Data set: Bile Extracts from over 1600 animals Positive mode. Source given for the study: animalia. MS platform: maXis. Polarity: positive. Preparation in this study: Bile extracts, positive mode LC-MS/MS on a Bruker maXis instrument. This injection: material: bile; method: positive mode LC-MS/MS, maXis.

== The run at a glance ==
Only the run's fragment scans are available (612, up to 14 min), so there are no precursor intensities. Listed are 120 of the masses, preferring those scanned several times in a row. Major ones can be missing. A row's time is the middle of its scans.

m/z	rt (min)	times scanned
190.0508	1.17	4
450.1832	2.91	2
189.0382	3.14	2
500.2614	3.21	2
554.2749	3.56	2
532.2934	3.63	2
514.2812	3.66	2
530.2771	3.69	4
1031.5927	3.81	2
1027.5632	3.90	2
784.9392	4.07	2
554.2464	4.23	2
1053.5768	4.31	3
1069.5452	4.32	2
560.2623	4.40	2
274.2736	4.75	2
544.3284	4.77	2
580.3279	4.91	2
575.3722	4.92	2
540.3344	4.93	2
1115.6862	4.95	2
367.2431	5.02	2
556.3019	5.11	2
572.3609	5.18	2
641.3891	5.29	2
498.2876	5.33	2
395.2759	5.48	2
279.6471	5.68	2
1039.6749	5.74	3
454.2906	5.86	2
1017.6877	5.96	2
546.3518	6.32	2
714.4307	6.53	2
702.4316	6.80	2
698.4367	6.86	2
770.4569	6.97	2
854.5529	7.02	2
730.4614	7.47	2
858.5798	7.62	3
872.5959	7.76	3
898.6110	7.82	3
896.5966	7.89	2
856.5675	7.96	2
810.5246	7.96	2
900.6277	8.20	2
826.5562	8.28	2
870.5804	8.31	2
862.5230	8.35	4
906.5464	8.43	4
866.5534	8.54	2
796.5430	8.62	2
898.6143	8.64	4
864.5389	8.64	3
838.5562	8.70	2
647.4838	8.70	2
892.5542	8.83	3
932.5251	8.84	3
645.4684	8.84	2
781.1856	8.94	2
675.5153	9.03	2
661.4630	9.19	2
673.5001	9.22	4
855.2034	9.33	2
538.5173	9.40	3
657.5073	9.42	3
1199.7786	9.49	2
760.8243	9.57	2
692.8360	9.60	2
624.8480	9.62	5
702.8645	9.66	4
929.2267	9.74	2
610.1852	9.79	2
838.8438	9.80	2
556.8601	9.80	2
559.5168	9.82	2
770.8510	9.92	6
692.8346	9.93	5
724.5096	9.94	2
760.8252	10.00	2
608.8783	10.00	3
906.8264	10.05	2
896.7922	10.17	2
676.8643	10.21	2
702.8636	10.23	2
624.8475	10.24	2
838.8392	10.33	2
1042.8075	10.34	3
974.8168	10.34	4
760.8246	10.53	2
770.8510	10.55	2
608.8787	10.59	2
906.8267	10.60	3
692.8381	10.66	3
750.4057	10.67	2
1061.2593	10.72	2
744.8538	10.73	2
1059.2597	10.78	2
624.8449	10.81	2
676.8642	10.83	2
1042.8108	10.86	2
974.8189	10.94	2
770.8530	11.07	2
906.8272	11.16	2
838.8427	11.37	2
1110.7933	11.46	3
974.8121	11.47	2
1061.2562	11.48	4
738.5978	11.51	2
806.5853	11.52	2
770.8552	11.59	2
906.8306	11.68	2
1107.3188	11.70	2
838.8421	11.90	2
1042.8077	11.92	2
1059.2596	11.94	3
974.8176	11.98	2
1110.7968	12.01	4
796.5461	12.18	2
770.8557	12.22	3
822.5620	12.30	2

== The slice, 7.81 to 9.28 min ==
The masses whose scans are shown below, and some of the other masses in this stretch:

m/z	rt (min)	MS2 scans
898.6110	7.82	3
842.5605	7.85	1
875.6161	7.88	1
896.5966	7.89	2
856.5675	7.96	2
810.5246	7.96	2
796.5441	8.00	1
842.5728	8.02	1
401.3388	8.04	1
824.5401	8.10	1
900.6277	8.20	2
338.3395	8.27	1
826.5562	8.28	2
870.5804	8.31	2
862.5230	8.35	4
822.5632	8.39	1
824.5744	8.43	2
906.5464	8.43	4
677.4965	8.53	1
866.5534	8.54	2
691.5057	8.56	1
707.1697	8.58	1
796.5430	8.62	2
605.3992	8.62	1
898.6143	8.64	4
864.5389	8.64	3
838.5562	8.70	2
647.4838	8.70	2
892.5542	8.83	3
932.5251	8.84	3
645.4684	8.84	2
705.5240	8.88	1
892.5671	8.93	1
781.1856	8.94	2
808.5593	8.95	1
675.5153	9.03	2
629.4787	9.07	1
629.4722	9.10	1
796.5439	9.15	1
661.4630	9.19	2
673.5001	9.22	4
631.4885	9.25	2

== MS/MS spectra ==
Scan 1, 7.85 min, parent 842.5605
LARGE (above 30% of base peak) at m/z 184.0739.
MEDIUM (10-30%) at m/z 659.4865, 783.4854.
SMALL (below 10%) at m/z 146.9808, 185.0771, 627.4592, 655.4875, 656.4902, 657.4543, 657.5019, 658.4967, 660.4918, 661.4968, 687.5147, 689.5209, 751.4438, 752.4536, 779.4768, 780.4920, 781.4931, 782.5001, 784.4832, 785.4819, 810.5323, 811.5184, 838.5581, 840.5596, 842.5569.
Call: Ion formula probably C43H82NNaO11P+. Estimated probability 0.61. Class: Glycerophospholipids.
Annotated peaks:
781.4931: C41H75NaO10P+ (loss of C2H7NO)
842.5569: C43H82NNaO11P+ precursor

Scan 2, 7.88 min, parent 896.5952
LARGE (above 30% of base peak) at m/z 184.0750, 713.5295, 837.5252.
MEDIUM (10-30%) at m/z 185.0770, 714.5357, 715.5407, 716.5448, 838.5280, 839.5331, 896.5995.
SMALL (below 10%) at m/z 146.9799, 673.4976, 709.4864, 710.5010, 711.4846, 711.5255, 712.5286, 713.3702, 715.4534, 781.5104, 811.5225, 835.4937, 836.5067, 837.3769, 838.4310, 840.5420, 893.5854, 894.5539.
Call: Ion formula probably C47H88NNaO11P+. Estimated probability 0.89.
Annotated peaks:
711.4846: C36H72O11P+
837.5252: C44H79NaO11P+ (loss of C3H9N)
839.5331: C44H81NaO11P+ (loss of C3H7N)
840.5420: C43H80NNaO11P+ (loss of C4H8)
896.5995: C47H88NNaO11P+ precursor

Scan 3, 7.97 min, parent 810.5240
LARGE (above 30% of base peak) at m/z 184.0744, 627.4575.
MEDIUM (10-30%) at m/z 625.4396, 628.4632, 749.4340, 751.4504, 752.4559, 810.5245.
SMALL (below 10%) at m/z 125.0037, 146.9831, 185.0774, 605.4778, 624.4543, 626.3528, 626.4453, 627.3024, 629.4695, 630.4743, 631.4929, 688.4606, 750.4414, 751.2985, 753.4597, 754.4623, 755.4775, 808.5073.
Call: Ion C44H77NO10P+, likely [M+H]+ of C44H76NO10P; structure open. This scan alone may not settle the call. Estimated probability 0.78.
Annotated peaks:
751.4504: C41H68O10P+ (loss of C3H9N)
810.5245: C44H77NO10P+ precursor

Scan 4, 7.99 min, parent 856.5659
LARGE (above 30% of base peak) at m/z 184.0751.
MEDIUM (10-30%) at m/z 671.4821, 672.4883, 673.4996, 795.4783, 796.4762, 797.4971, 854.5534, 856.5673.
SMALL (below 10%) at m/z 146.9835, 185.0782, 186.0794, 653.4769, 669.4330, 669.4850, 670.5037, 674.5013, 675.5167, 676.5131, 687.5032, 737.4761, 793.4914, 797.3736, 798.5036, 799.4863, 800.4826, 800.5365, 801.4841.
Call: Ion formula probably C44H84NNaO11P+. Estimated probability 0.59.
Annotated peaks:
146.9835: C4H4O4P+
672.4883: C35H72NNaO7P+
797.4971: C41H75NaO11P+ (loss of C3H9N)
856.5673: C44H84NNaO11P+ precursor

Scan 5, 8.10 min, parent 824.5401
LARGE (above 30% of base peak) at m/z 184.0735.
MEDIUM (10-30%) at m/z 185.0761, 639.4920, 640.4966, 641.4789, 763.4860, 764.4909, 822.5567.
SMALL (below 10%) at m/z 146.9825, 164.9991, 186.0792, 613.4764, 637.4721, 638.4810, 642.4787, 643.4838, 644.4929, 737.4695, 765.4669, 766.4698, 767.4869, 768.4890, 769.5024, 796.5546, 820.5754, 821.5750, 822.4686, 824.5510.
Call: Ion formula probably C45H79NO10P+.
Annotated peaks:
146.9825: C4H4O4P+
763.4860: C43H72O9P+ (loss of C2H7NO)
764.4909: C42H71NO9P+ (loss of C3H8O)
765.4669: C42H70O10P+ (loss of C3H9N)
767.4869: C42H72O10P+ (loss of C3H7N)
824.5510: C45H79NO10P+ precursor

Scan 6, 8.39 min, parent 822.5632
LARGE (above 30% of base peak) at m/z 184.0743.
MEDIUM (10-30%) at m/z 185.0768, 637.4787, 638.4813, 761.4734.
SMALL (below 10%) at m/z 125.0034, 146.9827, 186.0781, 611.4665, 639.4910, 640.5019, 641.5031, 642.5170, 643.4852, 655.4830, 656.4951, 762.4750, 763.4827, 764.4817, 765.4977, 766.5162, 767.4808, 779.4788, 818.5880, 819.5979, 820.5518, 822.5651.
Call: Tentatively the lipid PC 38:6;O (C46H80NO9P, [M+H]+). Estimated probability 0.54.
Annotated peaks:
146.9827: C4H4O4P+
822.5651: C46H81NO9P+ precursor

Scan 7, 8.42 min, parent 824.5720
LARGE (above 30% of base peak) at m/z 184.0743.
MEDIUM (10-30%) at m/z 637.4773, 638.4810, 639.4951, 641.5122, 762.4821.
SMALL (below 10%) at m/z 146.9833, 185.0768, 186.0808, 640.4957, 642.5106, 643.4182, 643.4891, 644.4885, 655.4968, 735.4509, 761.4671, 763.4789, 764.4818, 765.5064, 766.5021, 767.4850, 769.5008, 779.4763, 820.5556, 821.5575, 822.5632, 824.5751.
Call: Ion C46H83NO9P+, likely [M+H]+ of C46H82NO9P; structure open. Estimated probability 0.76.
Annotated peaks:
146.9833: C4H4O4P+
637.4773: C34H70O8P+
765.5064: C43H74O9P+ (loss of C3H9N)
766.5021: C42H73NO9P+ (loss of C4H10)
824.5751: C46H83NO9P+ precursor

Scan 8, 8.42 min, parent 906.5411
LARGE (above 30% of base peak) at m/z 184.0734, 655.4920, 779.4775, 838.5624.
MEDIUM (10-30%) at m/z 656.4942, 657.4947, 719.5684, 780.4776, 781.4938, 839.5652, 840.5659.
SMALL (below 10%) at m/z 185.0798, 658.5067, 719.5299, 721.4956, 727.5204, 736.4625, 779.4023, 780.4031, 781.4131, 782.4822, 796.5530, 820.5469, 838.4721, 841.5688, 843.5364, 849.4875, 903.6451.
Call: Ion formula probably C47H82NNaO12P+. Another ion of the same compound would help confirm this. Estimated probability 0.52.
Annotated peaks:
779.4023: C39H65NaO12P+
780.4031: C38H64NNaO12P+
849.4875: C44H75NaO12P+ (loss of C3H7N)

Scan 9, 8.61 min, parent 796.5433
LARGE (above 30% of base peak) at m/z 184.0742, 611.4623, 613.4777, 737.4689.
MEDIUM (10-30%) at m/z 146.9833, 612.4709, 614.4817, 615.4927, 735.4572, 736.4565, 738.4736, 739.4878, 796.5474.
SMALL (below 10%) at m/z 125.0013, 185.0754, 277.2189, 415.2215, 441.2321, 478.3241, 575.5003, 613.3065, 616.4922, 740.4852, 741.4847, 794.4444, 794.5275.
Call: Ion formula probably C42H80NNaO9P+. Estimated probability 0.64.
Annotated peaks:
146.9833: C4H4O4P+
737.4689: C39H71NaO9P+ (loss of C3H9N)
739.4878: C39H73NaO9P+ (loss of C3H7N)
740.4852: C38H72NNaO9P+ (loss of C4H8)
796.5474: C42H80NNaO9P+ precursor

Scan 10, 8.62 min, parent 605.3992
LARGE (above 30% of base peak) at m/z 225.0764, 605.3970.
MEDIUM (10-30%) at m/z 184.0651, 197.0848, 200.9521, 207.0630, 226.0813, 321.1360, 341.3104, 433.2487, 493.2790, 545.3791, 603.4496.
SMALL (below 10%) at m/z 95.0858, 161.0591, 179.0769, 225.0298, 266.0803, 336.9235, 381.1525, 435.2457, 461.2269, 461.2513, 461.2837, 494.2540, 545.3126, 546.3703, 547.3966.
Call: Neutral losses: C2H4O2 to 545.3791. Small ions: 95.0858 C7H11+.

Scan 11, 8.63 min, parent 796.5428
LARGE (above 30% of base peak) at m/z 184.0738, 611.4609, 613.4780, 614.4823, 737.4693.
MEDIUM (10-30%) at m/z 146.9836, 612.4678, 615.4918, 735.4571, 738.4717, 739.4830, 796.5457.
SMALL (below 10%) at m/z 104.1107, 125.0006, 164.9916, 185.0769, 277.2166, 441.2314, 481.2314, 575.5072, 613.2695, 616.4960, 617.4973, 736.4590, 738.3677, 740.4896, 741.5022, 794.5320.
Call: Ion formula probably C42H80NNaO9P+. Estimated probability 0.64.
Annotated peaks:
146.9836: C4H4O4P+
612.4678: C33H68NNaO5P+
737.4693: C39H71NaO9P+ (loss of C3H9N)
739.4830: C39H73NaO9P+ (loss of C3H7N)
740.4896: C38H72NNaO9P+ (loss of C4H8)
796.5457: C42H80NNaO9P+ precursor

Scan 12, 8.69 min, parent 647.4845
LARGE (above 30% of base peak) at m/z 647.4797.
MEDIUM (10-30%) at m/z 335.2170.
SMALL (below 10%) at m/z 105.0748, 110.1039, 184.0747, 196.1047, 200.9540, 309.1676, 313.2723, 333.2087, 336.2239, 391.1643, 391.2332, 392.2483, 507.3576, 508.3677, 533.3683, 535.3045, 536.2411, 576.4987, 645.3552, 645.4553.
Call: Ion formula probably C37H68NaO7+. This scan alone may not settle the call.

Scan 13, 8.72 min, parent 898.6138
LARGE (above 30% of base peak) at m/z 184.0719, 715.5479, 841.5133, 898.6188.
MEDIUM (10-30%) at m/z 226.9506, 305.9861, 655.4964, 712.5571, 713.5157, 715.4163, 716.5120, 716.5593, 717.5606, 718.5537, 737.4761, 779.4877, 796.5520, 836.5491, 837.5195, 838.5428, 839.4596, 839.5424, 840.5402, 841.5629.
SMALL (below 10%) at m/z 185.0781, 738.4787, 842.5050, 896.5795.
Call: Neutral losses: C3H9N to 839.5424, C6H12O6 to 718.5537.

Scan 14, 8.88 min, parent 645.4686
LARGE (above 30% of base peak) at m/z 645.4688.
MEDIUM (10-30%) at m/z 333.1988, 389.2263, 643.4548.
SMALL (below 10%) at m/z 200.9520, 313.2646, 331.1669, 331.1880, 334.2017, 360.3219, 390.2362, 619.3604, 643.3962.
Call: Ion formula probably C37H66NaO7+. This scan alone may not settle the call.

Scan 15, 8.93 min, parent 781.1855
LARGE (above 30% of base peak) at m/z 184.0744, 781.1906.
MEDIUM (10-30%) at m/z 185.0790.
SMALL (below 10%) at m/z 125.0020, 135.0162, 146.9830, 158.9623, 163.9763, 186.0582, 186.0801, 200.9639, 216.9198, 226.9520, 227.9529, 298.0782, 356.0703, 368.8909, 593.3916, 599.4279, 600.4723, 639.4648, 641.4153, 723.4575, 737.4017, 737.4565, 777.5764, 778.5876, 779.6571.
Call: Reads as siloxane background ion. This scan alone may not settle the call. Estimated probability 0.93.

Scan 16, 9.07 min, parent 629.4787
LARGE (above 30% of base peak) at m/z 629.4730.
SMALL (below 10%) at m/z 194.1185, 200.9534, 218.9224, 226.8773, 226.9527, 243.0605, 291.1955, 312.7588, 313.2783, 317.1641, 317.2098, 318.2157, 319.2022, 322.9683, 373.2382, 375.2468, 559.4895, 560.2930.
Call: Ion formula probably C37H66NaO6+. This scan alone may not settle the call.

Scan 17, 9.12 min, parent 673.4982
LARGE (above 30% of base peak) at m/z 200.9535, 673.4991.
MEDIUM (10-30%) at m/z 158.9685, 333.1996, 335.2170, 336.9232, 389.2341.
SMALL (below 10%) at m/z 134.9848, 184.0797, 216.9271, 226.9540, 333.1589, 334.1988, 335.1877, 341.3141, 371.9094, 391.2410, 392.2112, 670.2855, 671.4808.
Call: Ion formula probably C39H70NaO7+. Another ion of the same compound would help confirm this.

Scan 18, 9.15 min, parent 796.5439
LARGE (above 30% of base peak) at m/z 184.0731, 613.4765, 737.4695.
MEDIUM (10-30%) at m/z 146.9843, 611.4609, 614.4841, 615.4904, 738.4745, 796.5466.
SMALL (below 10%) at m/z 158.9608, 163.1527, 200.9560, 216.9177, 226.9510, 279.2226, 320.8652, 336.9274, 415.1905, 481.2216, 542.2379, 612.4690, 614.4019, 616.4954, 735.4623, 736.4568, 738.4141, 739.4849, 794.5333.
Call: Ion formula probably C42H80NNaO9P+. Estimated probability 0.64.
Annotated peaks:
146.9843: C4H4O4P+
737.4695: C39H71NaO9P+ (loss of C3H9N)
739.4849: C39H73NaO9P+ (loss of C3H7N)
796.5466: C42H80NNaO9P+ precursor

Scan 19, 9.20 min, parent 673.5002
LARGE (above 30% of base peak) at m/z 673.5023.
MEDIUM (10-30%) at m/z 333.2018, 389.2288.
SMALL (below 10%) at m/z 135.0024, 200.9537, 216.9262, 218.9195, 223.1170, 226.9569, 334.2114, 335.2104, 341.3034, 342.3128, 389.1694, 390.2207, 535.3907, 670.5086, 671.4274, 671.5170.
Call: Ion formula probably C39H70NaO7+. Another ion of the same compound would help confirm this. Estimated probability 0.56.
Annotated peaks:
223.1170: C9H19O6+
333.2018: C18H30NaO4+
341.3034: C21H41O3+
389.2288: C21H34NaO5+
673.5023: C39H70NaO7+ precursor

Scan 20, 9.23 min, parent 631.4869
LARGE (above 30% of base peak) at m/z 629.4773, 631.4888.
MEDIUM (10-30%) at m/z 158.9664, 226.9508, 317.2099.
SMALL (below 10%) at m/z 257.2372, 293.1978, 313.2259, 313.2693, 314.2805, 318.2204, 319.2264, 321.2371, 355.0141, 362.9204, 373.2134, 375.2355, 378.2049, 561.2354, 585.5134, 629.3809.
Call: Ion formula probably C37H68NaO6+. This scan alone may not settle the call.

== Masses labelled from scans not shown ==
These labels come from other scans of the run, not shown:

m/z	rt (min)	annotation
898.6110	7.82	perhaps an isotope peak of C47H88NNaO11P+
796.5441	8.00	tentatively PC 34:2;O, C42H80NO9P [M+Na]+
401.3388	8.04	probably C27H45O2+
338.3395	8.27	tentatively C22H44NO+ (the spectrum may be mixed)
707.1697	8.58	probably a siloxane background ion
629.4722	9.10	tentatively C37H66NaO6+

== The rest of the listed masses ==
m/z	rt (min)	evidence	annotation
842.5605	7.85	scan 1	tentatively C43H82NNaO11P+
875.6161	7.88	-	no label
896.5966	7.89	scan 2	tentatively C47H88NNaO11P+
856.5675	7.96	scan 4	tentatively C44H84NNaO11P+
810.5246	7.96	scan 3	probably C44H76NO10P [M+H]+
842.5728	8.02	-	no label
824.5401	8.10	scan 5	tentatively C45H79NO10P+
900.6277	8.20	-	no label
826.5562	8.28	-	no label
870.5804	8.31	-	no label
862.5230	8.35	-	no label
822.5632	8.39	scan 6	tentatively PC 38:6;O, C46H80NO9P [M+H]+
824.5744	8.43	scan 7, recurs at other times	probably C46H82NO9P [M+H]+ (perhaps background, or a peak's tail)
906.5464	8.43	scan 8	tentatively C47H82NNaO12P+
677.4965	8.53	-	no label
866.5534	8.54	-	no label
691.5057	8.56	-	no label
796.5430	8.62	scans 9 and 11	tentatively C42H80NNaO9P+
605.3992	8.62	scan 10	no label
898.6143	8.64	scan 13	no label
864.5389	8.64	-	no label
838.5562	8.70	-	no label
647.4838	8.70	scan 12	tentatively C37H68NaO7+
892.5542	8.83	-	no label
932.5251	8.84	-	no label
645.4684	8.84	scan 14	tentatively C37H66NaO7+
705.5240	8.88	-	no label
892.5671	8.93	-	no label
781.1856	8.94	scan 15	probably a siloxane background ion
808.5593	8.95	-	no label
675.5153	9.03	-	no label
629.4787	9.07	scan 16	tentatively C37H66NaO6+
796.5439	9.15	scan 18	tentatively C42H80NNaO9P+
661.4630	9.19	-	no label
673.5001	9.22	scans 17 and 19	tentatively C39H70NaO7+
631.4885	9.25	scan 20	tentatively C37H68NaO6+